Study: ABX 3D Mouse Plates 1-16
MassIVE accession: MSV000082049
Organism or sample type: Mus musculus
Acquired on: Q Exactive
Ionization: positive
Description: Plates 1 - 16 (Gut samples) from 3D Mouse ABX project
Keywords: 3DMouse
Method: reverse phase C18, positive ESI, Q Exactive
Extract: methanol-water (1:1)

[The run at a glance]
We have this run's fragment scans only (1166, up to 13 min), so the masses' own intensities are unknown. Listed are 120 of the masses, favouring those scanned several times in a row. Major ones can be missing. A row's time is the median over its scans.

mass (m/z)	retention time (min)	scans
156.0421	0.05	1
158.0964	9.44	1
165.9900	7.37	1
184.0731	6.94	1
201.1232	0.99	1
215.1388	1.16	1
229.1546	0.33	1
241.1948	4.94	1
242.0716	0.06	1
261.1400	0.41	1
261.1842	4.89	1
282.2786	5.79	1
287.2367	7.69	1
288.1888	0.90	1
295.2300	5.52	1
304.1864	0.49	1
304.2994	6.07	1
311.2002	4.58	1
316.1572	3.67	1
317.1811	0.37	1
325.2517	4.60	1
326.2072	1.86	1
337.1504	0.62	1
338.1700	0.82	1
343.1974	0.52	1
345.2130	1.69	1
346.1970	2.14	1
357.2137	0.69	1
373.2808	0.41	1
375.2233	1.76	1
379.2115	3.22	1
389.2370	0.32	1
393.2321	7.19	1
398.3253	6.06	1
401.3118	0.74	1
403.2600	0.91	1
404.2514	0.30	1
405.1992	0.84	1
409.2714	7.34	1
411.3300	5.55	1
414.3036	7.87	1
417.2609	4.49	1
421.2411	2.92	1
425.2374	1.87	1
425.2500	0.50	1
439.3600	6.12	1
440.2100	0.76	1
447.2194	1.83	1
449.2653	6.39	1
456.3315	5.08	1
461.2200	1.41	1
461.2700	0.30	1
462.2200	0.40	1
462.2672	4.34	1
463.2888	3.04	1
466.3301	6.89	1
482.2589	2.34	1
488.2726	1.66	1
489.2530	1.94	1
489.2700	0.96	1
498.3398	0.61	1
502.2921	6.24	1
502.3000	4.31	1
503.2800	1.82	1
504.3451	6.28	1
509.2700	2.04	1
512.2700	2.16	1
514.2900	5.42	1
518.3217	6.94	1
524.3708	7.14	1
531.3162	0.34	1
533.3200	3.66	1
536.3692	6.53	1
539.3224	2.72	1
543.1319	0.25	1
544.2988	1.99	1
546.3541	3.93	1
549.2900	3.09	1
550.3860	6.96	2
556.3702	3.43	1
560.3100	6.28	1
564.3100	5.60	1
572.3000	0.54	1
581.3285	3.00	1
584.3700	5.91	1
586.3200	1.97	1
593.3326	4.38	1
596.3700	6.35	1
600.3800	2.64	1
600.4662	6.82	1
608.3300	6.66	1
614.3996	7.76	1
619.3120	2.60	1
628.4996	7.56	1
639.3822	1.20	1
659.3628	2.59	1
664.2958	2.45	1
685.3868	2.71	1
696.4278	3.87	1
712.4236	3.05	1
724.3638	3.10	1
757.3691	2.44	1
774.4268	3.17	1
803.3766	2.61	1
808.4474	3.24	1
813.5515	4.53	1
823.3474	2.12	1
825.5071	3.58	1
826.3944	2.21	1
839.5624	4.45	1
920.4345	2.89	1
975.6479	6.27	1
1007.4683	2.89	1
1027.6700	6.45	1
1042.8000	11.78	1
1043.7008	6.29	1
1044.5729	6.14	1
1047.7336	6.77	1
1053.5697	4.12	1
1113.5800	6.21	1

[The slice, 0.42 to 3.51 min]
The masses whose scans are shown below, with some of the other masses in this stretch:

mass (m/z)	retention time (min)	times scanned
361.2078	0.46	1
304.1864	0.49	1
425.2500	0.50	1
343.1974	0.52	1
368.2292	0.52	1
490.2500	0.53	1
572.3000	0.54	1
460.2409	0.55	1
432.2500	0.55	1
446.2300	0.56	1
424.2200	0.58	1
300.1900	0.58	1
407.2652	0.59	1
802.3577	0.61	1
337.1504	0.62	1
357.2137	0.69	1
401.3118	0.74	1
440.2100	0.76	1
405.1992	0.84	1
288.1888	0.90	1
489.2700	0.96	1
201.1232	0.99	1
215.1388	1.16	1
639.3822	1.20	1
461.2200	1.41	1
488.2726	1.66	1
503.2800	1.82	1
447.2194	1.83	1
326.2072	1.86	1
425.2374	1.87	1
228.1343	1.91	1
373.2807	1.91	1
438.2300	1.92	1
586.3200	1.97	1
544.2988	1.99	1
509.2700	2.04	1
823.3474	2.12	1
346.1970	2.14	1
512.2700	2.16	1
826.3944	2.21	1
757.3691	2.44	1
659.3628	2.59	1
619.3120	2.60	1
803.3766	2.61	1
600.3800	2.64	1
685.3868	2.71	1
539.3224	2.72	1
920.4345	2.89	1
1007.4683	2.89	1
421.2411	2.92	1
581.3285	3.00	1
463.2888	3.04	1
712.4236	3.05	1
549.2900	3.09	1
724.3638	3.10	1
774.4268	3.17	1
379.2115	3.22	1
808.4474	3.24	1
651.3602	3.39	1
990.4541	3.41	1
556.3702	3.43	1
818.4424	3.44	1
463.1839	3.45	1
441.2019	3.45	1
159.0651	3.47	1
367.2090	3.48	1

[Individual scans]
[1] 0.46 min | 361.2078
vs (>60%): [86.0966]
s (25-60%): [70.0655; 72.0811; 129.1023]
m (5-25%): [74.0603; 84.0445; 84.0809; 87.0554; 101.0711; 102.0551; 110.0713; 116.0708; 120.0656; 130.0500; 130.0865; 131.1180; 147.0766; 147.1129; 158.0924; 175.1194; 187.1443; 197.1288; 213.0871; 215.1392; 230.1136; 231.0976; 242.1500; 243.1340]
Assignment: [M+H]+ of C15H28N4O6; a weak lead is Leu-Gln-Thr, CC(C)CC(N)C(=O)NC(CCC(N)=O)C(=O)NC(C(=O)O)C(C)O or something close to it.
Chance of each structure for C15H28N4O6 [M+H]+: Leu-Gln-Thr, CC(C)CC(N)C(=O)NC(CCC(N)=O)C(=O)NC(C(=O)O)C(C)O: 33%; Leu-Thr-Gln, CC(C)CC(N)C(=O)NC(C(=O)NC(CCC(N)=O)C(=O)O)C(C)O: 5%; Ile-Gln-Thr, CCC(C)C(N)C(=O)NC(CCC(N)=O)C(=O)NC(C(=O)O)C(C)O: 5%; not listed: 57%
Peak assignments: m/z 70.0655 C4H8N+; m/z 72.0811 C4H10N+; m/z 74.0603 C3H8NO+; m/z 84.0445 C4H6NO+; m/z 84.0809 C5H10N+; m/z 86.0966 C5H12N+; m/z 87.0554 C3H7N2O+; m/z 101.0711 C4H9N2O+; m/z 102.0551 C4H8NO2+; m/z 110.0713 C5H8N3+; m/z 116.0708 C5H10NO2+; m/z 120.0656 C4H10NO3+; m/z 130.0500 C5H8NO3+; m/z 130.0865 C6H12NO2+; m/z 131.1180 C6H15N2O+; m/z 147.0766 C5H11N2O3+; m/z 147.1129 C6H15N2O2+; m/z 158.0924 C6H12N3O2+; m/z 175.1194 C6H15N4O2+; m/z 187.1443 C9H19N2O2+; m/z 197.1288 C10H17N2O2+; m/z 213.0871 C9H13N2O4+; m/z 215.1392 C10H19N2O3+; m/z 230.1136 C9H16N3O4+; m/z 231.0976 C9H15N2O5+; m/z 242.1500 C11H20N3O3+; m/z 243.1340 C11H19N2O4+

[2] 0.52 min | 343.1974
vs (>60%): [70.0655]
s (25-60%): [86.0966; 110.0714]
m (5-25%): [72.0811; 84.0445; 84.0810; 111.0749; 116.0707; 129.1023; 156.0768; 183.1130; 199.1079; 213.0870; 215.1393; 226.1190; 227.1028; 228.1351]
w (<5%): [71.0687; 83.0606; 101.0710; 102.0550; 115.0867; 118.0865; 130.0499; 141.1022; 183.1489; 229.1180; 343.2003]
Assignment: Elutes with scan 1, and together they fit one molecule, C15H28N4O6, as [M+H]+ there and [M+H-H2O]+ here. That would make the ion C15H27N4O5+.
Chance of each structure for C15H26N4O5 [M+H]+: Leu-Asn-Pro, CC(C)CC(N)C(=O)NC(CC(N)=O)C(=O)N1CCCC1C(=O)O: 17%; not listed: 83%
Peak assignments: m/z 70.0655 C4H8N+; m/z 72.0811 C4H10N+; m/z 84.0445 C4H6NO+; m/z 84.0810 C5H10N+; m/z 86.0966 C5H12N+; m/z 110.0714 C5H8N3+; m/z 115.0867 C5H11N2O+; m/z 116.0707 C5H10NO2+; m/z 156.0768 C6H10N3O2+; m/z 183.1130 C9H15N2O2+; m/z 199.1079 C9H15N2O3+; m/z 213.0870 C9H13N2O4+; m/z 215.1393 C10H19N2O3+; m/z 226.1190 C10H16N3O3+; m/z 227.1028 C10H15N2O4+; m/z 228.1351 C10H18N3O3+; m/z 229.1180 C10H17N2O4+; m/z 343.2003 C15H27N4O5+ (precursor)

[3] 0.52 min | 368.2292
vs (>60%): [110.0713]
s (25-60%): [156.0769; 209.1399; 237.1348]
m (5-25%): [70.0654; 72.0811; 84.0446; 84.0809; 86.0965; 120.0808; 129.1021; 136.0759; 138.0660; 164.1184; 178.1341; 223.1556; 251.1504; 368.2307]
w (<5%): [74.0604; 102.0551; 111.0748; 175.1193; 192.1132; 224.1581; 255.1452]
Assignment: C17H30N5O4+; most likely C17H29N5O4 as [M+H]+. No structure assigned.
Chance of each structure for C17H29N5O4 [M+H]+: CCC(C)C(NC(=O)C(NC(=O)C(N)Cc1cnc[nH]1)C(C)C)C(=O)O: 17%; CC(C)CC(NC(=O)C(NC(=O)C(N)Cc1cnc[nH]1)C(C)C)C(=O)O: 6%; not listed: 77%
Peak assignments: m/z 70.0654 C4H8N+; m/z 72.0811 C4H10N+; m/z 74.0604 C3H8NO+; m/z 84.0446 C4H6NO+; m/z 84.0809 C5H10N+; m/z 86.0965 C5H12N+; m/z 110.0713 C5H8N3+; m/z 120.0808 C8H10N+; m/z 136.0759 C8H10NO+; m/z 138.0660 C6H8N3O+; m/z 156.0769 C6H10N3O2+; m/z 164.1184 C9H14N3+; m/z 178.1341 C10H16N3+; m/z 209.1399 C10H17N4O+; m/z 223.1556 C11H19N4O+; m/z 237.1348 C11H17N4O2+; m/z 251.1504 C12H19N4O2+; m/z 368.2307 C17H30N5O4+ (precursor)

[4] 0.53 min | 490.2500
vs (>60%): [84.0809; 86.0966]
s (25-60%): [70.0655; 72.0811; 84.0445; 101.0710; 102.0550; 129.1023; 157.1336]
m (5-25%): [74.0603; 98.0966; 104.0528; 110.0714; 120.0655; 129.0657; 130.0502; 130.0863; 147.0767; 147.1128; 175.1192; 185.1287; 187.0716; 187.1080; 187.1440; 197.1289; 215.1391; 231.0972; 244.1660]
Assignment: Tentative composition C20H36N5O9+.
Peak assignments: m/z 70.0655 C4H8N+; m/z 72.0811 C4H10N+; m/z 74.0603 C3H8NO+; m/z 84.0445 C4H6NO+; m/z 84.0809 C5H10N+; m/z 86.0966 C5H12N+; m/z 98.0966 C6H12N+; m/z 101.0710 C4H9N2O+; m/z 102.0550 C4H8NO2+; m/z 110.0714 C5H8N3+; m/z 120.0655 C4H10NO3+; m/z 129.0657 C5H9N2O2+; m/z 130.0502 C5H8NO3+; m/z 130.0863 C6H12NO2+; m/z 147.0767 C5H11N2O3+; m/z 147.1128 C6H15N2O2+; m/z 157.1336 C8H17N2O+; m/z 175.1192 C6H15N4O2+; m/z 185.1287 C9H17N2O2+; m/z 187.0716 C7H11N2O4+; m/z 187.1080 C8H15N2O3+; m/z 187.1440 C9H19N2O2+; m/z 197.1289 C10H17N2O2+; m/z 215.1391 C10H19N2O3+; m/z 231.0972 C9H15N2O5+; m/z 244.1660 C11H22N3O3+

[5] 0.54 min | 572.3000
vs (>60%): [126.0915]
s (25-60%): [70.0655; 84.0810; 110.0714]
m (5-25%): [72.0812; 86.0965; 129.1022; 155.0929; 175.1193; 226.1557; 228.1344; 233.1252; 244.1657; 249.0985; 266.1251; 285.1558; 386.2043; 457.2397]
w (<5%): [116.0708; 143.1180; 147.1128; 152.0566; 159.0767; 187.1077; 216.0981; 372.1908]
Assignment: Small ions: 155.0929 C6H11N4O+, 126.0915 C7H12NO+, 110.0714 C5H8N3+, 86.0965 C5H12N+, 84.0810 C5H10N+, 72.0812 C4H10N+, 70.0655 C4H8N+. Commonly read as 110.0714 (histidine immonium), 84.0810 (lysine or pipecolate immonium), 70.0655 (proline immonium), though other structures fit.

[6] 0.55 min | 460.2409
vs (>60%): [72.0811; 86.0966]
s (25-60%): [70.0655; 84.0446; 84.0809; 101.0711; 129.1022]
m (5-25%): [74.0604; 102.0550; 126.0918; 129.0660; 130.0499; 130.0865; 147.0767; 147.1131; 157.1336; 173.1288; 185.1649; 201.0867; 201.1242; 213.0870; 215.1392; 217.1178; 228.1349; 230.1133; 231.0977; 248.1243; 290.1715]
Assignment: C19H34N5O8+; most likely C19H33N5O8 as [M+H]+. No structure assigned. A better scan would help confirm this.
Peak assignments: m/z 70.0655 C4H8N+; m/z 72.0811 C4H10N+; m/z 74.0604 C3H8NO+; m/z 84.0446 C4H6NO+; m/z 84.0809 C5H10N+; m/z 86.0966 C5H12N+; m/z 101.0711 C4H9N2O+; m/z 102.0550 C4H8NO2+; m/z 126.0918 C7H12NO+; m/z 129.0660 C5H9N2O2+; m/z 130.0499 C5H8NO3+; m/z 130.0865 C6H12NO2+; m/z 147.0767 C5H11N2O3+; m/z 147.1131 C6H15N2O2+; m/z 157.1336 C8H17N2O+; m/z 173.1288 C8H17N2O2+; m/z 185.1649 C10H21N2O+; m/z 201.0867 C8H13N2O4+; m/z 201.1242 C9H17N2O3+; m/z 213.0870 C9H13N2O4+; m/z 215.1392 C10H19N2O3+; m/z 217.1178 C9H17N2O4+; m/z 228.1349 C10H18N3O3+; m/z 230.1133 C9H16N3O4+; m/z 231.0977 C9H15N2O5+; m/z 248.1243 C9H18N3O5+; m/z 290.1715 C12H24N3O5+

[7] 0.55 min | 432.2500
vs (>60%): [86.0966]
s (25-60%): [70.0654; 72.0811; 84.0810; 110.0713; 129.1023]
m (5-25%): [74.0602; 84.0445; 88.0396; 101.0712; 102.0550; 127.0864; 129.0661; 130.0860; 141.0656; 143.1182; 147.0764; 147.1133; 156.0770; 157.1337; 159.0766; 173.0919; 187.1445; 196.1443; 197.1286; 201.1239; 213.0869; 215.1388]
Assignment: Ranked ion formulas (unconfirmed): C23H34N3O5+, score 0.10. Small ions: 173.0919 C7H13N2O3+, 159.0766 C6H11N2O3+, 157.1337 C8H17N2O+, 156.0770 C6H10N3O2+, 147.1133 C6H15N2O2+, 147.0764 C5H11N2O3+, 143.1182 C7H15N2O+, 141.0656 C6H9N2O2+, 130.0860 C6H12NO2+, 129.0661 C5H9N2O2+, 127.0864 C6H11N2O+, 110.0713 C5H8N3+, 102.0550 C4H8NO2+, 101.0712 C4H9N2O+, 88.0396 C3H6NO2+, 86.0966 C5H12N+, 84.0810 C5H10N+, 84.0445 C4H6NO+, 74.0602 C3H8NO+, 72.0811 C4H10N+, 70.0654 C4H8N+. Commonly read as 110.0713 (histidine immonium), 86.0966 (leucine or isoleucine immonium), 84.0810 (lysine or pipecolate immonium), though other structures fit.

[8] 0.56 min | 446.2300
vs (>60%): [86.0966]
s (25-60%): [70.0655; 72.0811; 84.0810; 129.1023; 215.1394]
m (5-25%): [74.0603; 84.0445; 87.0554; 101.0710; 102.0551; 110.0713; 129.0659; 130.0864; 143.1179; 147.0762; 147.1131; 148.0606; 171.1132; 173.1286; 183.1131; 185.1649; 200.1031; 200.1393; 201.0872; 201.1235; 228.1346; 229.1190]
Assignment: Small ions: 173.1286 C8H17N2O2+, 171.1132 C8H15N2O2+, 148.0606 C5H10NO4+, 147.1131 C6H15N2O2+, 147.0762 C5H11N2O3+, 143.1179 C7H15N2O+, 130.0864 C6H12NO2+, 129.0659 C5H9N2O2+, 110.0713 C5H8N3+, 102.0551 C4H8NO2+, 101.0710 C4H9N2O+, 87.0554 C3H7N2O+, 86.0966 C5H12N+, 84.0810 C5H10N+, 84.0445 C4H6NO+, 74.0603 C3H8NO+, 72.0811 C4H10N+, 70.0655 C4H8N+. Commonly read as 86.0966 (leucine or isoleucine immonium), 84.0810 (lysine or pipecolate immonium), 84.0445 (glutamate or glutamine fragment), though other structures fit.

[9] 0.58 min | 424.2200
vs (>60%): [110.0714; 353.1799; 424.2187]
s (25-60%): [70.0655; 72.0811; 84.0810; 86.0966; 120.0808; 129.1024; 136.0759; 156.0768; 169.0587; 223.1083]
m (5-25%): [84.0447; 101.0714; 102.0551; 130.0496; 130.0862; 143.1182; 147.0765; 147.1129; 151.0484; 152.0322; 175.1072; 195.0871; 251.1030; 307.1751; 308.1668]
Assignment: Small ions: 156.0768 C6H10N3O2+, 147.1129 C6H15N2O2+, 147.0765 C5H11N2O3+, 143.1182 C7H15N2O+, 136.0759 C8H10NO+, 130.0862 C6H12NO2+, 130.0496 C5H8NO3+, 120.0808 C8H10N+, 110.0714 C5H8N3+, 102.0551 C4H8NO2+, 101.0714 C4H9N2O+, 86.0966 C5H12N+, 84.0810 C5H10N+, 84.0447 C4H6NO+, 72.0811 C4H10N+, 70.0655 C4H8N+. Commonly read as 136.0759 (tyrosine immonium), 120.0808 (phenylalanine immonium), 110.0714 (histidine immonium), though other structures fit.

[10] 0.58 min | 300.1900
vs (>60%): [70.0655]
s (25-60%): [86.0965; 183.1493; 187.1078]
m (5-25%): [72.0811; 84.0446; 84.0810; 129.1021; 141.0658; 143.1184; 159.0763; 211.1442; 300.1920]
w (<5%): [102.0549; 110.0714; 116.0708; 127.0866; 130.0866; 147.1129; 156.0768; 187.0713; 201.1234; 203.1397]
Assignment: C14H26N3O4+; most likely C14H25N3O4 as [M+H]+. No structure assigned.
Chance of each structure for C14H25N3O4 [M+H]+: Ile-Pro-Ala, CCC(C)C(N)C(=O)N1CCCC1C(=O)NC(C)C(=O)O: 16%; Leu-Pro-Ala, CC(C)CC(N)C(=O)N1CCCC1C(=O)NC(C)C(=O)O: 11%; not listed: 73%
Peak assignments: m/z 70.0655 C4H8N+; m/z 72.0811 C4H10N+; m/z 84.0446 C4H6NO+; m/z 84.0810 C5H10N+; m/z 86.0965 C5H12N+; m/z 102.0549 C4H8NO2+; m/z 110.0714 C5H8N3+; m/z 141.0658 C6H9N2O2+; m/z 143.1184 C7H15N2O+; m/z 159.0763 C6H11N2O3+; m/z 183.1493 C10H19N2O+; m/z 187.1078 C8H15N2O3+; m/z 203.1397 C9H19N2O3+; m/z 211.1442 C11H19N2O2+; m/z 300.1920 C14H26N3O4+ (precursor)

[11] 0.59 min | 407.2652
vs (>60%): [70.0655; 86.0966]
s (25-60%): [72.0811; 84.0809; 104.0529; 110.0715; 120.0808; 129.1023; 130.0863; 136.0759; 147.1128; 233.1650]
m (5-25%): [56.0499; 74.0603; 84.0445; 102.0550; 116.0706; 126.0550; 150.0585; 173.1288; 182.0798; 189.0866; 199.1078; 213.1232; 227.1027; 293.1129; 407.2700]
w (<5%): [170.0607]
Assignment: C21H35N4O4+; most likely C21H34N4O4 as [M+H]+. No structure assigned. Class: Polypeptides.
Chance of each structure for C21H34N4O4 [M+H]+: phenylalanylleucyllysine, CC(C)CC(NC(=O)C(N)Cc1ccccc1)C(=O)NC(CCCCN)C(=O)O: 19%; FIK, CCC(C)C(NC(=O)C(N)Cc1ccccc1)C(=O)NC(CCCCN)C(=O)O: 13%; leucylphenylalanyllysine, CC(C)CC(N)C(=O)NC(Cc1ccccc1)C(=O)NC(CCCCN)C(=O)O: 3%; not listed: 65%
Peak assignments: m/z 56.0499 C3H6N+; m/z 70.0655 C4H8N+; m/z 72.0811 C4H10N+; m/z 74.0603 C3H8NO+; m/z 84.0445 C4H6NO+; m/z 84.0809 C5H10N+; m/z 86.0966 C5H12N+; m/z 102.0550 C4H8NO2+; m/z 110.0715 C5H8N3+; m/z 116.0706 C5H10NO2+; m/z 120.0808 C8H10N+; m/z 126.0550 C6H8NO2+; m/z 130.0863 C6H12NO2+; m/z 136.0759 C8H10NO+; m/z 147.1128 C6H15N2O2+; m/z 170.0607 C11H8NO+; m/z 173.1288 C8H17N2O2+; m/z 189.0866 C7H13N2O4+; m/z 199.1078 C9H15N2O3+; m/z 213.1232 C10H17N2O3+; m/z 227.1027 C10H15N2O4+; m/z 233.1650 C14H21N2O+; m/z 407.2700 C21H35N4O4+ (precursor)

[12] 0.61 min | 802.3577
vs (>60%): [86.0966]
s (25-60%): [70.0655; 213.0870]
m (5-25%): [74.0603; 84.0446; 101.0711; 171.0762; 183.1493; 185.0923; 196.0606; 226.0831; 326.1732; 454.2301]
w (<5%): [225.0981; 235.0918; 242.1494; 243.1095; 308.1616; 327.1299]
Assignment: C32H52N9O15+; most likely C32H51N9O15 as [M+H]+. No structure assigned.
Chance of each structure for C32H51N9O15 [M+H]+: CCC(C)C(NC(=O)C1CCCN1C(=O)C(N)CC(=O)O)C(=O)NC(CCC(N)=O)C(=O)NC(CC(N)=O)C(=O)NC(C(=O)NC(CC(=O)O)C(=O)O)C(C)O (in silico): 17%; not listed: 83%
Peak assignments: m/z 70.0655 C4H8N+; m/z 74.0603 C3H8NO+; m/z 84.0446 C4H6NO+; m/z 86.0966 C5H12N+; m/z 101.0711 C4H9N2O+; m/z 171.0762 C7H11N2O3+; m/z 183.1493 C10H19N2O+; m/z 185.0923 C8H13N2O3+; m/z 196.0606 C9H10NO4+; m/z 213.0870 C9H13N2O4+; m/z 225.0981 C9H13N4O3+; m/z 326.1732 C16H20N7O+

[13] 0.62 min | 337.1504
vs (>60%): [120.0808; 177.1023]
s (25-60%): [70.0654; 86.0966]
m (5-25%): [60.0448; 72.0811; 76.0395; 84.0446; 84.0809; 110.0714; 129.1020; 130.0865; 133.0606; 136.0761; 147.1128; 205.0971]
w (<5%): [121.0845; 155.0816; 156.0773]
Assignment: [M+H]+ of C15H20N4O5; a weak lead is NCC(=O)NC(Cc1ccccc1)C(=O)NCC(=O)NCC(=O)O or something close to it. Class: Polypeptides.
Peak assignments: m/z 60.0448 C2H6NO+; m/z 70.0654 C4H8N+; m/z 72.0811 C4H10N+; m/z 76.0395 C2H6NO2+; m/z 84.0446 C4H6NO+; m/z 84.0809 C5H10N+; m/z 86.0966 C5H12N+; m/z 110.0714 C5H8N3+; m/z 120.0808 C8H10N+; m/z 130.0865 C6H12NO2+; m/z 133.0606 C4H9N2O3+; m/z 136.0761 C8H10NO+; m/z 147.1128 C6H15N2O2+; m/z 155.0816 C7H11N2O2+; m/z 156.0773 C6H10N3O2+; m/z 177.1023 C10H13N2O+; m/z 205.0971 C11H13N2O2+

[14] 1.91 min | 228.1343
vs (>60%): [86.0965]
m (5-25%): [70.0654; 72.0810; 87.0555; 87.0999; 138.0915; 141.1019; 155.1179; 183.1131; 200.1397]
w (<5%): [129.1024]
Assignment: Tentative composition C10H18N3O3+. Possibly formed in the source.
Peak assignments: m/z 70.0654 C4H8N+; m/z 72.0810 C4H10N+; m/z 86.0965 C5H12N+; m/z 87.0555 C3H7N2O+; m/z 138.0915 C8H12NO+; m/z 141.1019 C7H13N2O+; m/z 155.1179 C8H15N2O+; m/z 183.1131 C9H15N2O2+; m/z 200.1397 C9H18N3O2+

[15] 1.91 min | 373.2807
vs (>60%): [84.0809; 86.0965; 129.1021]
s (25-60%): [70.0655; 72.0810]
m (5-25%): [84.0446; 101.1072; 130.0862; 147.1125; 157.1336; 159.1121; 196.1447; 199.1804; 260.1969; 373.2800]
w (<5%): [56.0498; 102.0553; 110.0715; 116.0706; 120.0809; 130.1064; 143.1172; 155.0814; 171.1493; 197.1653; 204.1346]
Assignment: [M+H]+ of C18H36N4O4; a weak lead is Lys-Ile-Leu, CCC(C)C(NC(=O)C(N)CCCCN)C(=O)NC(CC(C)C)C(=O)O or something close to it. Class: Polypeptides.
Peak assignments: m/z 70.0655 C4H8N+; m/z 72.0810 C4H10N+; m/z 84.0446 C4H6NO+; m/z 84.0809 C5H10N+; m/z 86.0965 C5H12N+; m/z 101.1072 C5H13N2+; m/z 102.0553 C4H8NO2+; m/z 116.0706 C5H10NO2+; m/z 130.0862 C6H12NO2+; m/z 147.1125 C6H15N2O2+; m/z 157.1336 C8H17N2O+; m/z 159.1121 C7H15N2O2+; m/z 196.1447 C10H18N3O+; m/z 197.1653 C11H21N2O+; m/z 199.1804 C11H23N2O+; m/z 204.1346 C8H18N3O3+; m/z 260.1969 C12H26N3O3+; m/z 373.2800 C18H37N4O4+ (precursor)

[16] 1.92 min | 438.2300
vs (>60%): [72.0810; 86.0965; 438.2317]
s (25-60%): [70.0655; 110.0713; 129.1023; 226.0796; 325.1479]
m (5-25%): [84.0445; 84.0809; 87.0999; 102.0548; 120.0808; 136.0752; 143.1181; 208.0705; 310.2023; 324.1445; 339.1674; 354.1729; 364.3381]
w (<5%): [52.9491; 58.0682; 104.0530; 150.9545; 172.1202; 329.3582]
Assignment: Tentative composition C18H33N5NaO6+. A better scan would help confirm this.
Peak assignments: m/z 70.0655 C4H8N+; m/z 72.0810 C4H10N+; m/z 84.0445 C4H6NO+; m/z 84.0809 C5H10N+; m/z 86.0965 C5H12N+; m/z 102.0548 C4H8NO2+; m/z 110.0713 C5H8N3+; m/z 120.0808 C8H10N+; m/z 136.0752 C8H10NO+; m/z 143.1181 C7H15N2O+; m/z 172.1202 C6H14N5O+; m/z 226.0796 C7H13N3NaO4+; m/z 325.1479 C12H22N4NaO5+; m/z 339.1674 C15H23N4O5+; m/z 438.2317 C18H33N5NaO6+ (precursor)

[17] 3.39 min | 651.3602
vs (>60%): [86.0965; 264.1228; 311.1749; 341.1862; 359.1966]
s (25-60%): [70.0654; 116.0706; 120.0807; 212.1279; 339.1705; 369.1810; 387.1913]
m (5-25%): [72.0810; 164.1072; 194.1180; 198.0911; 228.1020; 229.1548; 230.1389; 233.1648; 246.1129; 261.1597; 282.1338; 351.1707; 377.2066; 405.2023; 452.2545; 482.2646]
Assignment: Tentative composition C32H51N4O10+.
Peak assignments: m/z 70.0654 C4H8N+; m/z 72.0810 C4H10N+; m/z 86.0965 C5H12N+; m/z 116.0706 C5H10NO2+; m/z 120.0807 C8H10N+; m/z 164.1072 C10H14NO+; m/z 194.1180 C11H16NO2+; m/z 198.0911 C13H12NO+; m/z 212.1279 C11H18NO3+; m/z 228.1020 C14H14NO2+; m/z 229.1548 C11H21N2O3+; m/z 230.1389 C11H20NO4+; m/z 233.1648 C14H21N2O+; m/z 246.1129 C14H16NO3+; m/z 261.1597 C15H21N2O2+; m/z 264.1228 C14H18NO4+; m/z 282.1338 C14H20NO5+; m/z 311.1749 C19H23N2O2+; m/z 339.1705 C20H23N2O3+; m/z 341.1862 C20H25N2O3+; m/z 351.1707 C21H23N2O3+; m/z 359.1966 C20H27N2O4+; m/z 369.1810 C21H25N2O4+; m/z 377.2066 C20H29N2O5+; m/z 387.1913 C21H27N2O5+; m/z 405.2023 C21H29N2O6+; m/z 452.2545 C28H36O5+•; m/z 482.2646 C29H38O6+•

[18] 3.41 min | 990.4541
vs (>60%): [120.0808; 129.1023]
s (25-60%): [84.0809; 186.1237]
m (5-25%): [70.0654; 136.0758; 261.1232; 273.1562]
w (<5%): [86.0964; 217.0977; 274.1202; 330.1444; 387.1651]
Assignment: Small ions: 136.0758 C8H10NO+, 120.0808 C8H10N+, 84.0809 C5H10N+, 70.0654 C4H8N+. Commonly read as 120.0808 (phenylalanine immonium), 84.0809 (lysine or pipecolate immonium), though other structures fit.

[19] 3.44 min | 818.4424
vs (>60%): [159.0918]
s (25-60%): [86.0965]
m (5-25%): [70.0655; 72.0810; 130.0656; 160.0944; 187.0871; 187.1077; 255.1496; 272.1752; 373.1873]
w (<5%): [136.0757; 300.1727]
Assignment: Tentative composition C38H60N9O11+.
Peak assignments: m/z 70.0655 C4H8N+; m/z 72.0810 C4H10N+; m/z 86.0965 C5H12N+; m/z 130.0656 C9H8N+; m/z 136.0757 C8H10NO+; m/z 159.0918 C10H11N2+; m/z 187.0871 C11H11N2O+; m/z 187.1077 C8H15N2O3+; m/z 255.1496 C16H19N2O+; m/z 272.1752 C16H22N3O+

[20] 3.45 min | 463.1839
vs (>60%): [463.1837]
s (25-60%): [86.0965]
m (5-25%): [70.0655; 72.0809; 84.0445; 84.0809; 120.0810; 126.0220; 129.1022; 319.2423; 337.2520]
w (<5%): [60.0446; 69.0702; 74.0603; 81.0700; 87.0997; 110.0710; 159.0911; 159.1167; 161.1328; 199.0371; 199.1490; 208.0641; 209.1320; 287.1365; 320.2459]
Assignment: Tentatively Diferuloyl putrescine, COc1cc(C=CC(=O)NCCCCNC(=O)C=Cc2ccc(O)c(OC)c2)ccc1O (C24H28N2O6, [M+Na]+). Class: Cinnamic acids and derivatives.
Chance of each structure for C24H28N2O6 [M+Na]+: Diferuloyl putrescine, COc1cc(C=CC(=O)NCCCCNC(=O)C=Cc2ccc(O)c(OC)c2)ccc1O: 64%; COc1ccc(C=CC(=O)NCCCCNC(=O)C=Cc2ccc(OC)c(O)c2)cc1O: 5%; not listed: 31%
Peak assignments: m/z 70.0655 C4H8N+; m/z 72.0809 C4H10N+; m/z 74.0603 C3H8NO+; m/z 84.0445 C4H6NO+; m/z 84.0809 C5H10N+; m/z 86.0965 C5H12N+; m/z 120.0810 C8H10N+; m/z 199.0371 C10H8NaO3+; m/z 209.1320 C16H17+; m/z 463.1837 C24H28N2NaO6+ (precursor)

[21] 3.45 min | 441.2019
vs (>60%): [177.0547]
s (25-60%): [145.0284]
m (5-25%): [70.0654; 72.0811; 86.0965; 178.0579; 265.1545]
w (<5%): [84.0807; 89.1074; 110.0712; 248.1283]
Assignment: Elutes with scan 20, and the two masses fit one molecule, C24H28N2O6, as [M+Na]+ there and [M+H]+ here. C24H28N2O6, [M+H]+: Diferuloyl putrescine or an isomer (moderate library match). COc1cc(C=CC(=O)NCCCCNC(=O)C=Cc2ccc(O)c(OC)c2)ccc1O. Compound class: Benzenoids / Phenols.
Peak assignments: m/z 145.0284 C9H5O2+; m/z 177.0547 C10H9O3+; m/z 248.1283 C14H18NO3+; m/z 265.1545 C14H21N2O3+

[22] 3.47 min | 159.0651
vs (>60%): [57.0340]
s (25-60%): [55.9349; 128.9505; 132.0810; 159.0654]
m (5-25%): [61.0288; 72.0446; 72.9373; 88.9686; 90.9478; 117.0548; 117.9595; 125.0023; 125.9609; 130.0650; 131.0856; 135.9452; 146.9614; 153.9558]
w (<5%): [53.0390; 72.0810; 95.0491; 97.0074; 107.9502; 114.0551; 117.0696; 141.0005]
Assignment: Tentative composition C7H11O4+.

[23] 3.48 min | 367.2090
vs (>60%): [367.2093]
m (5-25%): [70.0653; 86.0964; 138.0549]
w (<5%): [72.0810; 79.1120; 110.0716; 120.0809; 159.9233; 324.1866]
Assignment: Small ions: 138.0549 C7H8NO2+, 120.0809 C8H10N+, 86.0964 C5H12N+, 72.0810 C4H10N+, 70.0653 C4H8N+. Commonly read as 120.0809 (phenylalanine immonium), 86.0964 (leucine or isoleucine immonium), 70.0653 (proline immonium), though other structures fit.

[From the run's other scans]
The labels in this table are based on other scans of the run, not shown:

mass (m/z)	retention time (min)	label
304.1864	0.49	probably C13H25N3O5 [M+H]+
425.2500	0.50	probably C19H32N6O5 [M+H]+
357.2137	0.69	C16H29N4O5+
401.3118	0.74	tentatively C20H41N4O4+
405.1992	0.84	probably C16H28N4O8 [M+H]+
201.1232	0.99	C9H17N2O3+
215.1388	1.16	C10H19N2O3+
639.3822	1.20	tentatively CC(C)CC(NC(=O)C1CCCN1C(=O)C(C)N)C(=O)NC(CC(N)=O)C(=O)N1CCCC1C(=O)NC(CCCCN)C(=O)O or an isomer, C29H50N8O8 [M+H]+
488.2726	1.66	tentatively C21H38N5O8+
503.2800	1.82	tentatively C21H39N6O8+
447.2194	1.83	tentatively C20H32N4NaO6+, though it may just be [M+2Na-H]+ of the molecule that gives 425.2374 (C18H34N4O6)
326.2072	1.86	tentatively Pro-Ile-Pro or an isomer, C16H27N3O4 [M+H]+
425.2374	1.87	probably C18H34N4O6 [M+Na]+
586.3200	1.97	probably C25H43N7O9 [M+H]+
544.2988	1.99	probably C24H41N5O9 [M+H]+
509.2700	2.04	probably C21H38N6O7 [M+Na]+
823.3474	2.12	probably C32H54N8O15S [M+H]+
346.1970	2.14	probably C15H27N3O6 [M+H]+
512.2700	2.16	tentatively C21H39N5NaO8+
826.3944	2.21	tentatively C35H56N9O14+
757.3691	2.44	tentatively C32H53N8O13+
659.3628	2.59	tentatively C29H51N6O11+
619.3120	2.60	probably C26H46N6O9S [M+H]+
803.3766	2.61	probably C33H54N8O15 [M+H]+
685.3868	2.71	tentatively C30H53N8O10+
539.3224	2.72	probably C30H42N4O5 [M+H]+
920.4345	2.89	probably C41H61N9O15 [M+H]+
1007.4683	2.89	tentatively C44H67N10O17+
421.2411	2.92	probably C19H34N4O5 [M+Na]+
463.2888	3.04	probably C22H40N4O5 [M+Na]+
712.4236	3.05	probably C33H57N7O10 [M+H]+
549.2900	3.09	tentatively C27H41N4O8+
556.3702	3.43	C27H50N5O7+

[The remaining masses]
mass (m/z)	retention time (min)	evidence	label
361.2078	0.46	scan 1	tentatively Leu-Gln-Thr or an isomer, C15H28N4O6 [M+H]+
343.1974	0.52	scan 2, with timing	probably [M+H-H2O]+ of the molecule that gives 361.2078 (tentatively Leu-Gln-Thr or an isomer)
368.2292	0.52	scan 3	probably C17H29N5O4 [M+H]+
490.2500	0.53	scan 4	tentatively C20H36N5O9+
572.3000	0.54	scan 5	unknown
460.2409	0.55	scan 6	probably C19H33N5O8 [M+H]+
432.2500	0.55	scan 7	unknown
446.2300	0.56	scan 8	unknown
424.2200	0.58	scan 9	unknown
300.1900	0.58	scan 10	probably C14H25N3O4 [M+H]+
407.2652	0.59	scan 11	probably C21H34N4O4 [M+H]+
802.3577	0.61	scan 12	probably C32H51N9O15 [M+H]+
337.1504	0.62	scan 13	tentatively NCC(=O)NC(Cc1ccccc1)C(=O)NCC(=O)NCC(=O)O or an isomer, C15H20N4O5 [M+H]+
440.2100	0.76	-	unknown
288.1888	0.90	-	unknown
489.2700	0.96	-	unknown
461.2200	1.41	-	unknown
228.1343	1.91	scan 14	tentatively C10H18N3O3+
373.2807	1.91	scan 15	tentatively Lys-Ile-Leu or an isomer, C18H36N4O4 [M+H]+
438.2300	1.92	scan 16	tentatively C18H33N5NaO6+
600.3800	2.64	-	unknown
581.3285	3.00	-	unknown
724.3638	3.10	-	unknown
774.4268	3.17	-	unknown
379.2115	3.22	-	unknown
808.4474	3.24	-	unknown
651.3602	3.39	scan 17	tentatively C32H51N4O10+
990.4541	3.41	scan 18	unknown
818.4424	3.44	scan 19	tentatively C38H60N9O11+
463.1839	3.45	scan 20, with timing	probably [M+Na]+ of the molecule that gives 441.2019 (tentatively Diferuloyl putrescine or an isomer)
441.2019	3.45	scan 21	tentatively Diferuloyl putrescine or an isomer, C24H28N2O6 [M+H]+
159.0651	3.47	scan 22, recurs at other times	tentatively C7H11O4+ (perhaps background, or a peak's tail)
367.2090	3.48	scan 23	unknown

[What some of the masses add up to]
- At 0.46 min, 2 masses probably come from one molecule, tentatively Leu-Gln-Thr or an isomer (C15H28N4O6): 361.2078 [M+H]+ and 343.1974 [M+H-H2O]+.
- At 3.45 min, 2 masses probably come from one molecule, tentatively Diferuloyl putrescine or an isomer (C24H28N2O6): 441.2019 [M+H]+ and 463.1839 [M+Na]+.